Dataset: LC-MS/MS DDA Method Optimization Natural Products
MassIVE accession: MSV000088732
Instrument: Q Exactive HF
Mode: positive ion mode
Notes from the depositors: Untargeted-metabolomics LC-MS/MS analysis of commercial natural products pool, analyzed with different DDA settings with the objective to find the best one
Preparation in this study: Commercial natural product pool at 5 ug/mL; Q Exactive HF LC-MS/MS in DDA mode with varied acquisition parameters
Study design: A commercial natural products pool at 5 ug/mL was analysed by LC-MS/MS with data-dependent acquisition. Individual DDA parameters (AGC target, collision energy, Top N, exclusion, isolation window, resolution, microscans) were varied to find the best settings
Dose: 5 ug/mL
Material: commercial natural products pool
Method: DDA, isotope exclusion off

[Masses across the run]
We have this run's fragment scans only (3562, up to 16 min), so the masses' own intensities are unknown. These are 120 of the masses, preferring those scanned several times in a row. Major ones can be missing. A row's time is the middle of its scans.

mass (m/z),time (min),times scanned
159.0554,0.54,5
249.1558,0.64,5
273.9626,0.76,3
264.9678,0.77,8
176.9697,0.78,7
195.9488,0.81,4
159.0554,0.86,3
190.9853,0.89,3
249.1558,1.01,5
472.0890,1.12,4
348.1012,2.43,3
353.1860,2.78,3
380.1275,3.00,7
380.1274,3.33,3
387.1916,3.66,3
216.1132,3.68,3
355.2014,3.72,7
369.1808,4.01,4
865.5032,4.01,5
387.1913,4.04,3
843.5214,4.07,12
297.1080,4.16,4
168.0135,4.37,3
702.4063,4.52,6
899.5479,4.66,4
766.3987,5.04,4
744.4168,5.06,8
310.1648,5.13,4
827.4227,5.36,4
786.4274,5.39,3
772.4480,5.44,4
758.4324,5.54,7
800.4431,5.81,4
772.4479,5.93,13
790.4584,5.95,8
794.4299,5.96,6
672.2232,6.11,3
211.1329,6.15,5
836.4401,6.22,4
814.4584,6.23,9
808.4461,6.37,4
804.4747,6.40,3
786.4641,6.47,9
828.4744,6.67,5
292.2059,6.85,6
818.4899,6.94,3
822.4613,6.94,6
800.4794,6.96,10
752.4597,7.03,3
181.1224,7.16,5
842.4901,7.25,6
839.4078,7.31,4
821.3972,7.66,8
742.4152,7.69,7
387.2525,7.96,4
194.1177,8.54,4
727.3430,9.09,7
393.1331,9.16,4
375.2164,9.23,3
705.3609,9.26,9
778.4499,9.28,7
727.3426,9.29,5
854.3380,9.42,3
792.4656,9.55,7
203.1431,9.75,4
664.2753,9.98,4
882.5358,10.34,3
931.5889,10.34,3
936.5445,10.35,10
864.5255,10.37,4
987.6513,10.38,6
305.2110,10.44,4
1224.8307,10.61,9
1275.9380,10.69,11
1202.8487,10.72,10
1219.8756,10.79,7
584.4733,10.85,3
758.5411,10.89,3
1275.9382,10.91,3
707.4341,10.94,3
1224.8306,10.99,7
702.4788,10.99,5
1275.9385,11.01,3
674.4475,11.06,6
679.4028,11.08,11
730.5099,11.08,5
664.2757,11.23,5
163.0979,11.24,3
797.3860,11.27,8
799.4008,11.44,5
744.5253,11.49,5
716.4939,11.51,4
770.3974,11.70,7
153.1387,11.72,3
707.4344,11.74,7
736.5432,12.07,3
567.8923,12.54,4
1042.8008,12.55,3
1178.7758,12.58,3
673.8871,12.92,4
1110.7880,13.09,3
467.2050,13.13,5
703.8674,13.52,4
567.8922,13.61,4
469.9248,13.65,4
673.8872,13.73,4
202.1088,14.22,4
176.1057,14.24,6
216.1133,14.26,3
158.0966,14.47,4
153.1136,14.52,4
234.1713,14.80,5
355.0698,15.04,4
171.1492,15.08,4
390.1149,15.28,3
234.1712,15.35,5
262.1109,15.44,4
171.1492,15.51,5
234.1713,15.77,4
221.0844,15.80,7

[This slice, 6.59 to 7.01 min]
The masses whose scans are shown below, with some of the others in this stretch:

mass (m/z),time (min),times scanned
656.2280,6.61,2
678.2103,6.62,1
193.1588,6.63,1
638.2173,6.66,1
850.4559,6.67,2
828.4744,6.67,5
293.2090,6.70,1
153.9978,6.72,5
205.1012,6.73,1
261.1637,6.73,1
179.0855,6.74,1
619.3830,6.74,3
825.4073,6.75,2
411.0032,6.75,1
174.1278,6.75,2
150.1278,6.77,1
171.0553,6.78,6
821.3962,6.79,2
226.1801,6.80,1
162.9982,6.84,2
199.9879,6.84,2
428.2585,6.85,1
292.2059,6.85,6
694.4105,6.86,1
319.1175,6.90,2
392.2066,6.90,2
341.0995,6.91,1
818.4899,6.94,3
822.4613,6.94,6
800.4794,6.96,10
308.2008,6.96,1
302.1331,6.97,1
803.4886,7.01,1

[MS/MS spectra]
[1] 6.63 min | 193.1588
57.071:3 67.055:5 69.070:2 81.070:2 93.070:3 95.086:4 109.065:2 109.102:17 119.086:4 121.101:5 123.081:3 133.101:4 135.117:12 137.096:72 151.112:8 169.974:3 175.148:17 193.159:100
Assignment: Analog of Cashmeran (CC1C(C)(C)C2=C(C(=O)CCC2)C1(C)C); mass difference -14.0157, -CH2. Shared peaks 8, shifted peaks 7. Formula C13H20O, [M+H]+. Likely change: one CH2 fewer (demethylated form or lower homolog). Treat the relationship as a lead only.
Peaks:
- 67.055 C5H7+
- 81.070 C6H9+
- 93.070 C7H9+
- 95.086 C7H11+ loss of C6H10O
- 109.065 C7H9O+ loss of C6H12
- 109.102 C8H13+ loss of C5H8O
- 119.086 C9H11+ loss of C4H10O
- 121.101 C9H13+ loss of C4H8O
- 123.081 C8H11O+ loss of C5H10
- 133.101 C10H13+ loss of C3H8O
- 135.117 C10H15+ loss of C3H6O
- 137.096 C9H13O+ loss of C4H8
- 151.112 C10H15O+ loss of C3H6
- 175.148 C13H19+ loss of H2O
- 193.159 precursor

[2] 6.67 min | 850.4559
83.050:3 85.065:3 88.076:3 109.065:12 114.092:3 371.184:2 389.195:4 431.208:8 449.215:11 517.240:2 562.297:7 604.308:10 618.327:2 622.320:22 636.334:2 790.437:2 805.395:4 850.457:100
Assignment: Level 2: josamycin | C42H69NO15 | [M+Na]+ | COC1C(OC(C)=O)CC(=O)OC(C)CC=CC=CC(O)C(C)CC(CC=O)C1OC1OC(C)C(OC2CC(C)(O)C(OC(=O)CC(C)C)C(C)O2)C(N(C)C)C1O.
Peaks:
- 83.050 C5H7O+
- 85.065 C5H9O+ (*C(=O)CC(C)C)
- 88.076 C4H10NO+
- 109.065 C7H9O+
- 114.092 C6H12NO+
- 371.184 C20H28NaO5+
- 389.195 C20H30NaO6+
- 431.208 C24H31O7+
- 449.215 C22H34NaO8+
- 517.240 C26H38NaO9+
- 622.320 C30H49NNaO11+
- 790.437 C40H65NNaO13+ loss of C2H4O2
- 850.457 precursor

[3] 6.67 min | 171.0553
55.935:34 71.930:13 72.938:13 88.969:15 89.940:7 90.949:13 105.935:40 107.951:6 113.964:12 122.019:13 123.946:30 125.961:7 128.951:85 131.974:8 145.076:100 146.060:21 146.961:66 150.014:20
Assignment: Ion formula probably C10H7N2O+. Possibly formed in the source. Some main peaks are unassigned, so the spectrum may be mixed.

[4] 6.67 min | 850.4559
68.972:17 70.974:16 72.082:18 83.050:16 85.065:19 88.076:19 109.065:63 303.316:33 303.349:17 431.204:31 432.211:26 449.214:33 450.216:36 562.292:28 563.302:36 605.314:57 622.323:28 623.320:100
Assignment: Composition C42H69NNaO15+; not identified further.
Peaks:
- 72.082 C4H10N+
- 83.050 C5H7O+
- 85.065 C5H9O+
- 88.076 C4H10NO+
- 109.065 C7H9O+
- 431.204 C22H32NaO7+
- 605.314 C27H50NaO13+
- 622.323 C32H48NO11+

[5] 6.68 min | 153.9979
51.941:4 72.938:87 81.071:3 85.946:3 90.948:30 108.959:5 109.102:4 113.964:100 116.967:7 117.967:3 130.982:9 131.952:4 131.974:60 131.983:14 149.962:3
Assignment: Reads as inorganic or metal-containing ion.

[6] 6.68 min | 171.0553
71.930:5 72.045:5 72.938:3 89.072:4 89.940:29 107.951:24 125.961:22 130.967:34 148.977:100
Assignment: Ion formula probably C10H7N2O+. Possibly formed in the source. Some main peaks are unassigned, so the spectrum may be mixed.

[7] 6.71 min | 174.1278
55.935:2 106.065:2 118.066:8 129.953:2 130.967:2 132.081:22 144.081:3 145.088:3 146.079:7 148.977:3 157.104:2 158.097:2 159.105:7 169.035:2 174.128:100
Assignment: [M+H]+ of C12H15N, probably 2,2,4-Trimethyl-1,2-dihydroquinoline, CC1=CC(C)(C)Nc2ccccc21.
Candidates for C12H15N [M+H]+, with the chance of each:
- 0.89 2,2,4-Trimethyl-1,2-dihydroquinoline, CC1=CC(C)(C)Nc2ccccc21
- 0.11 none of these
Peaks:
- 106.065 C7H8N+ loss of C5H8
- 118.066 C8H8N+ loss of C4H8
- 132.081 C9H10N+ loss of C3H6
- 144.081 C10H10N+ loss of C2H6
- 145.088 C10H11N+•
- 158.097 C11H12N+ loss of CH4
- 159.105 C11H13N+•
- 174.128 precursor

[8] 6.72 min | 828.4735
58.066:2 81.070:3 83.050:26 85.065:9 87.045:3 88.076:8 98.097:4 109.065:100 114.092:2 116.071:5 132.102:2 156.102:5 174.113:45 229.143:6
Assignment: Comes out with scan 2, and the two masses fit one molecule, C42H69NO15, as [M+Na]+ there and [M+H]+ here. C42H69NO15, seen as [M+H]+. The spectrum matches josamycin, COC1C(OC(C)=O)CC(=O)OC(C)CC=CC=CC(O)C(C)CC(CC=O)C1OC1OC(C)C(OC2CC(C)(O)C(OC(=O)CC(C)C)C(C)O2)C(N(C)C)C1O (MSI level 2). Isomers are not excluded.
Peaks:
- 81.070 C6H9+
- 83.050 C5H7O+
- 85.065 C5H9O+ (*C(=O)CC(C)C)
- 87.045 C4H7O2+
- 88.076 C4H10NO+
- 98.097 C6H12N+
- 109.065 C7H9O+
- 114.092 C6H12NO+
- 116.071 C5H10NO2+
- 132.102 C6H14NO2+
- 156.102 C8H14NO2+
- 174.113 C8H16NO3+
- 229.143 C12H21O4+ (*C1CC(C)(O)C(OC(=O)CC(C)C)C(C)O1)

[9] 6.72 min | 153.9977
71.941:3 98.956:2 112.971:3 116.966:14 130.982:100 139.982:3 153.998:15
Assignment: Reads as inorganic or metal-containing ion.

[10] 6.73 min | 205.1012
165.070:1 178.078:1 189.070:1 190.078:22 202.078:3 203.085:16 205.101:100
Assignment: Composition C16H13+; not identified further.
Peaks:
- 189.070 C15H9+ loss of CH4
- 190.078 C15H10+•
- 205.101 precursor

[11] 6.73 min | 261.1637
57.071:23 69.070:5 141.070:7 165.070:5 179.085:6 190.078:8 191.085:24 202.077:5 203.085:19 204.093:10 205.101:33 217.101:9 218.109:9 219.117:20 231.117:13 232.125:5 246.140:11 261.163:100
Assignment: Composition C20H21+; not identified further.
Peaks:
- 57.071 C4H9+
- 69.070 C5H9+
- 141.070 C11H9+
- 165.070 C13H9+ loss of C7H12
- 179.085 C14H11+ loss of C6H10
- 190.078 C15H10+•
- 191.085 C15H11+ loss of C5H10
- 203.085 C16H11+ loss of C4H10
- 204.093 C16H12+•
- 205.101 C16H13+ loss of C4H8
- 217.101 C17H13+ loss of C3H8
- 218.109 C17H14+•
- 219.117 C17H15+ loss of C3H6
- 231.117 C18H15+ loss of C2H6
- 232.125 C18H16+•
- 246.140 C19H18+•
- 261.163 precursor

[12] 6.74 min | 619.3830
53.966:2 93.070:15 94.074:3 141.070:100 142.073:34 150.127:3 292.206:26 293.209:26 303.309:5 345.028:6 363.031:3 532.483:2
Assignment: Fragments with one fitting formula: 141.070 C11H9+, 93.070 C7H9+.

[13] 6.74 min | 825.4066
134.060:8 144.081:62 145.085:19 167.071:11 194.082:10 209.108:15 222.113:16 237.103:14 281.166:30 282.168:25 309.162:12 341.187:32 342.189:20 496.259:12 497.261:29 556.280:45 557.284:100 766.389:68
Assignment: Likely formula C46H56N4O10 ([M+H]+, ion C46H57N4O10+).
Candidates for C46H56N4O10 [M+H]+, with the chance of each:
- 0.10 CCC(=O)CC1CN(C=O)CCc2c([nH]c3ccccc23)C(C(=O)OC)(c2cc3c(cc2OC)N(C)C2C(O)(C(=O)OC)C(OC(C)=O)C4(CC)C=CCN5CCC32C54)C1
- 0.03 Vincristine, CCC1(O)CC2CN(CCc3c([nH]c4ccccc34)C(C(=O)OC)(c3cc4c(cc3OC)N(C=O)C3C(O)(C(=O)OC)C(OC(C)=O)C5(CC)C=CCN6CCC43C65)C2)C1
- 0.87 none of these
Peaks:
- 134.060 C8H8NO+
- 144.081 C10H10N+
- 167.071 C9H11O3+
- 194.082 C10H12NO3+
- 209.108 C14H13N2+
- 222.113 C12H16NO3+
- 237.103 C15H13N2O+
- 281.166 C18H21N2O+
- 341.187 C20H25N2O3+
- 496.259 C31H34N3O3+
- 497.261 C23H37N4O8+
- 556.280 C33H38N3O5+
- 557.284 C25H41N4O10+

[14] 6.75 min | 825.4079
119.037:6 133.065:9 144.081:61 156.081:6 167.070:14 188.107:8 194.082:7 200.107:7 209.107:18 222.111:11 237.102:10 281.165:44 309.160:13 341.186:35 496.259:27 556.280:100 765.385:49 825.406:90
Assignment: [M+H]+ of C46H56N4O10; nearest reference CCC(=O)CC1CN(C=O)CCc2c([nH]c3ccccc23)C(C(=O)OC)(c2cc3c(cc2OC)N(C)C2C(O)(C(=O)OC)C(OC(C)=O)C4(CC)C=CCN5CCC32C54)C1, or a close isomer.
Peaks:
- 133.065 C9H9O+
- 144.081 C10H10N+
- 167.070 C9H11O3+
- 188.107 C12H14NO+
- 194.082 C10H12NO3+
- 200.107 C13H14NO+
- 209.107 C14H13N2+
- 237.102 C15H13N2O+
- 281.165 C18H21N2O+
- 309.160 C19H21N2O2+
- 341.186 C20H25N2O3+
- 496.259 C31H34N3O3+
- 556.280 C33H38N3O5+
- 765.385 C44H53N4O8+ loss of C2H4O2
- 825.406 precursor

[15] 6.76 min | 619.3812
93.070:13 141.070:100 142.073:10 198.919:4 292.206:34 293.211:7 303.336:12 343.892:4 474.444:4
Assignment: Fragments with one fitting formula: 141.070 C11H9+, 93.070 C7H9+.

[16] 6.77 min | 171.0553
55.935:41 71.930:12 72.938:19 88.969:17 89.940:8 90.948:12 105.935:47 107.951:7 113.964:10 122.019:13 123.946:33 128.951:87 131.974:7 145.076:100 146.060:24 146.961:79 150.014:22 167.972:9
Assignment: Ion formula probably C10H7N2O+. Possibly formed in the source. Some main peaks are unassigned, so the spectrum may be mixed.

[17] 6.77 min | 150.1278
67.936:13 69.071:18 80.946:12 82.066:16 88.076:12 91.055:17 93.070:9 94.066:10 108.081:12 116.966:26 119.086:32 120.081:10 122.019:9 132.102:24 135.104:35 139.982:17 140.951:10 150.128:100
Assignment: Composition C10H16N+; not identified further.
Peaks:
- 69.071 C5H9+ loss of C5H7N
- 82.066 C5H8N+ loss of C5H8
- 91.055 C7H7+ loss of C3H9N
- 93.070 C7H9+ loss of C3H7N
- 94.066 C6H8N+ loss of C4H8
- 108.081 C7H10N+ loss of C3H6
- 119.086 C9H11+ loss of CH5N
- 120.081 C8H10N+ loss of C2H6
- 135.104 C9H13N+•
- 150.128 precursor

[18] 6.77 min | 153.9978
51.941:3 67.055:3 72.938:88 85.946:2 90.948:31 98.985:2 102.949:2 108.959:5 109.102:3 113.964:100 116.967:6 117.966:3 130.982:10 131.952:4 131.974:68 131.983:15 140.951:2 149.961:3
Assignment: Reads as inorganic or metal-containing ion.

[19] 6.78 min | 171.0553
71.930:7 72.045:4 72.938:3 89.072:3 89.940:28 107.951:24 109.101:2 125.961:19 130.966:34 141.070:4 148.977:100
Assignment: Ion formula probably C10H7N2O+. Possibly formed in the source. Some main peaks are unassigned, so the spectrum may be mixed.

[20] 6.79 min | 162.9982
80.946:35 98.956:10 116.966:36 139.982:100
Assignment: Reads as inorganic or metal-containing ion.

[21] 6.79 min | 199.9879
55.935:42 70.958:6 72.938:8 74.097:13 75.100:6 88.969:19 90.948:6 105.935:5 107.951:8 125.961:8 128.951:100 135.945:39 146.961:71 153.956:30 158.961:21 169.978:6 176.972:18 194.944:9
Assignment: Reads as inorganic or metal-containing ion.

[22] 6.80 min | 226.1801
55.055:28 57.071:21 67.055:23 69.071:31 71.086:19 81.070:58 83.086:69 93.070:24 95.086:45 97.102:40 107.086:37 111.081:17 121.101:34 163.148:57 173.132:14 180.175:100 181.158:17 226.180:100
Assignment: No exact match. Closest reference: FA 13:1;O2 ([M+H-H2O]+ 227.1642), shifted by -0.9840 (+HN -O). 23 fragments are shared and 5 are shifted. That gives C13H24NO2+. Probably O replaced by NH (such as acid to amide); the site is not known. The scaffold is a hypothesis.
Peaks:
- 55.055 C4H7+
- 57.071 C4H9+
- 67.055 C5H7+
- 69.071 C5H9+
- 71.086 C5H11+
- 81.070 C6H9+
- 83.086 C6H11+
- 93.070 C7H9+
- 95.086 C7H11+
- 97.102 C7H13+
- 107.086 C8H11+
- 111.081 C7H11O+
- 121.101 C9H13+
- 163.148 C12H19+ loss of CH5NO2
- 180.175 C12H22N+ loss of CH2O2
- 181.158 C12H21O+ loss of CH3NO
- 226.180 precursor

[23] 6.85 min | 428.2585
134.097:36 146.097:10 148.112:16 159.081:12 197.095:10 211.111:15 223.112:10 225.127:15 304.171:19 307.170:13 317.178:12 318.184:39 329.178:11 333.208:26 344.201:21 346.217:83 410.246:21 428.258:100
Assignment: Composition C29H34NO2+; not identified further.
Peaks:
- 134.097 C9H12N+
- 146.097 C10H12N+
- 148.112 C10H14N+
- 159.081 C11H11O+
- 197.095 C14H13O+
- 211.111 C15H15O+
- 223.112 C16H15O+
- 225.127 C16H17O+
- 304.171 C21H22NO+
- 307.170 C21H23O2+
- 317.178 C22H23NO+•
- 329.178 C23H23NO+•
- 333.208 C23H27NO+•
- 344.201 C24H26NO+ loss of C5H8O
- 346.217 C24H28NO+ loss of C5H6O
- 428.258 precursor

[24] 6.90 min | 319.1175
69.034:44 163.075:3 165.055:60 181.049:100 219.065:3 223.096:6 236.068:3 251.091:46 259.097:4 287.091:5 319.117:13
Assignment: C17H18O6, seen as [M+H]+. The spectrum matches Dechlorogriseofulvin, COC1=CC(=O)CC(C)C12Oc1cc(OC)cc(OC)c1C2=O (MSI level 2).
Peaks:
- 69.034 C4H5O+
- 165.055 C9H9O3+
- 181.049 C9H9O4+
- 219.065 C12H11O4+
- 223.096 C12H15O4+ loss of C5H4O2
- 251.091 C13H15O5+ loss of C4H4O
- 259.097 C15H15O4+ loss of C2H4O2
- 287.091 C16H15O5+ loss of CH4O
- 319.117 precursor

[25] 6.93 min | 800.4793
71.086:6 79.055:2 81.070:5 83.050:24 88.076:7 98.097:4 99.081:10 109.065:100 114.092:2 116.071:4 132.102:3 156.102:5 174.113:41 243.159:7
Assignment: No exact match. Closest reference: Turimycin H-5, COC1C(O)CC(=O)OC(C)CC=CC=CC(O)C(C)CC(CC=O)C1OC1OC(C)C(OC2CC(C)(O)C(OC(=O)CC(C)C)C(C)O2)C(N(C)C)C1O ([M+H]+ 786.4634), shifted by +14.0157 (+CH2). (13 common, 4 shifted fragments) Likely C41H69NO14, observed as [M+H]+. Probably one more CH2 (methylated form or homolog); the site is not known.
Peaks:
- 71.086 C5H11+
- 79.055 C6H7+
- 81.070 C6H9+
- 83.050 C5H7O+
- 88.076 C4H10NO+
- 98.097 C6H12N+
- 99.081 C6H11O+
- 109.065 C7H9O+
- 114.092 C6H12NO+
- 116.071 C5H10NO2+
- 132.102 C6H14NO2+
- 156.102 C8H14NO2+
- 174.113 C8H16NO3+
- 243.159 C13H23O4+

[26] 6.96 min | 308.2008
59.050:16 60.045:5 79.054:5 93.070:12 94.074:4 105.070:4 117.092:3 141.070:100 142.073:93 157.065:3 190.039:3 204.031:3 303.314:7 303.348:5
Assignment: Composition C21H26NO+; not identified further.
Peaks:
- 59.050 C3H7O+
- 60.045 C2H6NO+
- 79.054 C6H7+
- 93.070 C7H9+
- 141.070 C11H9+

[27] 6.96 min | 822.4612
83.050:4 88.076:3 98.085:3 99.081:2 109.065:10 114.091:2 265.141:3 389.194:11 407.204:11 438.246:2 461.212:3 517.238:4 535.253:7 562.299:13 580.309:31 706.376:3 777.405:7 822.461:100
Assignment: Elutes with scan 25, and the two masses fit one molecule, C41H69NO14, as [M+H]+ there and [M+Na]+ here. The ion is then C41H69NNaO14+.
Candidates for C41H69NO14 [M+Na]+, with the chance of each:
- 0.43 Leucomycin A13, CCCCCC(=O)OC1C(C)OC(OC2C(C)OC(OC3C(CC=O)CC(C)C(O)C=CC=CCC(C)OC(=O)CC(O)C3OC)C(O)C2N(C)C)CC1(C)O
- 0.07 COC1C(O)CC(=O)OC(C)CC=CC=CC(O)C(C)CC(CC=O)C1OC1OC(C)C(OC2CC(C)(O)C(OC(=O)CCC(C)C)C(C)O2)C(N(C)C)C1O
- 0.05 CCCCCC(=O)OC1(C)CC(OC2C(C)OC(OC3C(CC=O)CC(C)C(O)C=CC=CCC(C)OC(=O)CC(O)C3OC)C(O)C2N(C)C)OC(C)C1O
- 0.45 none of these
Peaks:
- 83.050 C5H7O+
- 88.076 C4H10NO+
- 99.081 C6H11O+
- 109.065 C7H9O+
- 114.091 C6H12NO+
- 265.141 C13H22NaO4+
- 389.194 C20H30NaO6+
- 407.204 C20H32NaO7+
- 438.246 C21H37NNaO7+
- 562.299 C28H45NNaO9+
- 580.309 C28H47NNaO10+
- 777.405 C39H62NaO14+ loss of C2H7N
- 822.461 precursor

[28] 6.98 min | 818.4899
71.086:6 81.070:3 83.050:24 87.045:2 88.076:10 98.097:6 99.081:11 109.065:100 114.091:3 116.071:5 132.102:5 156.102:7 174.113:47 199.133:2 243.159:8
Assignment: Composition C41H72NO15+; not identified further.
Peaks:
- 71.086 C5H11+
- 83.050 C5H7O+
- 88.076 C4H10NO+
- 98.097 C6H12N+
- 99.081 C6H11O+
- 109.065 C7H9O+
- 116.071 C5H10NO2+
- 132.102 C6H14NO2+
- 156.102 C8H14NO2+
- 174.113 C8H16NO3+
- 243.159 C13H23O4+

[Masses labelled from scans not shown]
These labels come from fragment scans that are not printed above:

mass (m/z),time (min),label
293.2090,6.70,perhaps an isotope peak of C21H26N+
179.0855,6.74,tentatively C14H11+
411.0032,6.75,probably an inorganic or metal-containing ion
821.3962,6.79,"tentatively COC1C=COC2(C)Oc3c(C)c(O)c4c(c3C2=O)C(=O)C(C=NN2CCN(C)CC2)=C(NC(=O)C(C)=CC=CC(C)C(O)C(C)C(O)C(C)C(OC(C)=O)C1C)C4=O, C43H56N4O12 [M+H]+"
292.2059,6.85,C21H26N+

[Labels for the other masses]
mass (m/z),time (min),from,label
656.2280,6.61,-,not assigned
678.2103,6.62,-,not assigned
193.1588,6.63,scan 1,probably C13H20O [M+H]+
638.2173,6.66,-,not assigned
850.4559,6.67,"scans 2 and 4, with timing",probably [M+Na]+ of the molecule that gives 828.4744 (putatively josamycin)
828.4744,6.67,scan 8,"putatively josamycin, C42H69NO15 [M+H]+"
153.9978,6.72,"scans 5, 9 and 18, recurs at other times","probably an inorganic or metal-containing ion (perhaps background, or a peak's tail)"
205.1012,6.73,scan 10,C16H13+
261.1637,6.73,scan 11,C20H21+
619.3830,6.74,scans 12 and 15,not assigned
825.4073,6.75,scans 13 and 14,"tentatively CCC(=O)CC1CN(C=O)CCc2c([nH]c3ccccc23)C(C(=O)OC)(c2cc3c(cc2OC)N(C)C2C(O)(C(=O)OC)C(OC(C)=O)C4(CC)C=CCN5CCC32C54)C1 or an isomer, C46H56N4O10 [M+H]+"
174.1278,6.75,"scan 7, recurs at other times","likely 2,2,4-Trimethyl-1,2-dihydroquinoline, C12H15N [M+H]+, usually a lab contaminant (perhaps background, or a peak's tail)"
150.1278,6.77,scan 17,C10H16N+
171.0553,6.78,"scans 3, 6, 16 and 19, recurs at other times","tentatively C10H7N2O+ (the spectrum may be mixed) (perhaps background, or a peak's tail)"
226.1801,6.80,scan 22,C13H24NO2+
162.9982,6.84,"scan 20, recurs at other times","probably an inorganic or metal-containing ion (perhaps background, or a peak's tail)"
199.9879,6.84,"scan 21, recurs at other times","probably an inorganic or metal-containing ion (perhaps background, or a peak's tail)"
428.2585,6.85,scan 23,C29H34NO2+
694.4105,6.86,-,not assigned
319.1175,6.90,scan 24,"putatively Dechlorogriseofulvin, C17H18O6 [M+H]+"
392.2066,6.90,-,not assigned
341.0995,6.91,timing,probably [M+Na]+ of the molecule that gives 319.1175 (putatively Dechlorogriseofulvin)
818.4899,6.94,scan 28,C41H72NO15+
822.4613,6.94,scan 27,probably C41H69NO14 [M+Na]+
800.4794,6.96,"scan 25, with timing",probably [M+H]+ of the molecule that gives 822.4613 (C41H69NO14)
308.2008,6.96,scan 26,C21H26NO+
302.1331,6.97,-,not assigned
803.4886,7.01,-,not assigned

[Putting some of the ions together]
- At 6.67 min, 2 masses probably come from one molecule, putatively josamycin (C42H69NO15): 828.4744 [M+H]+ and 850.4559 [M+Na]+.
- At 6.90 min, 2 masses probably come from one molecule, putatively Dechlorogriseofulvin (C17H18O6): 319.1175 [M+H]+ and 341.0995 [M+Na]+.
- At 6.94 min, 2 masses probably come from one molecule, C41H69NO14: 822.4613 [M+Na]+ and 800.4794 [M+H]+.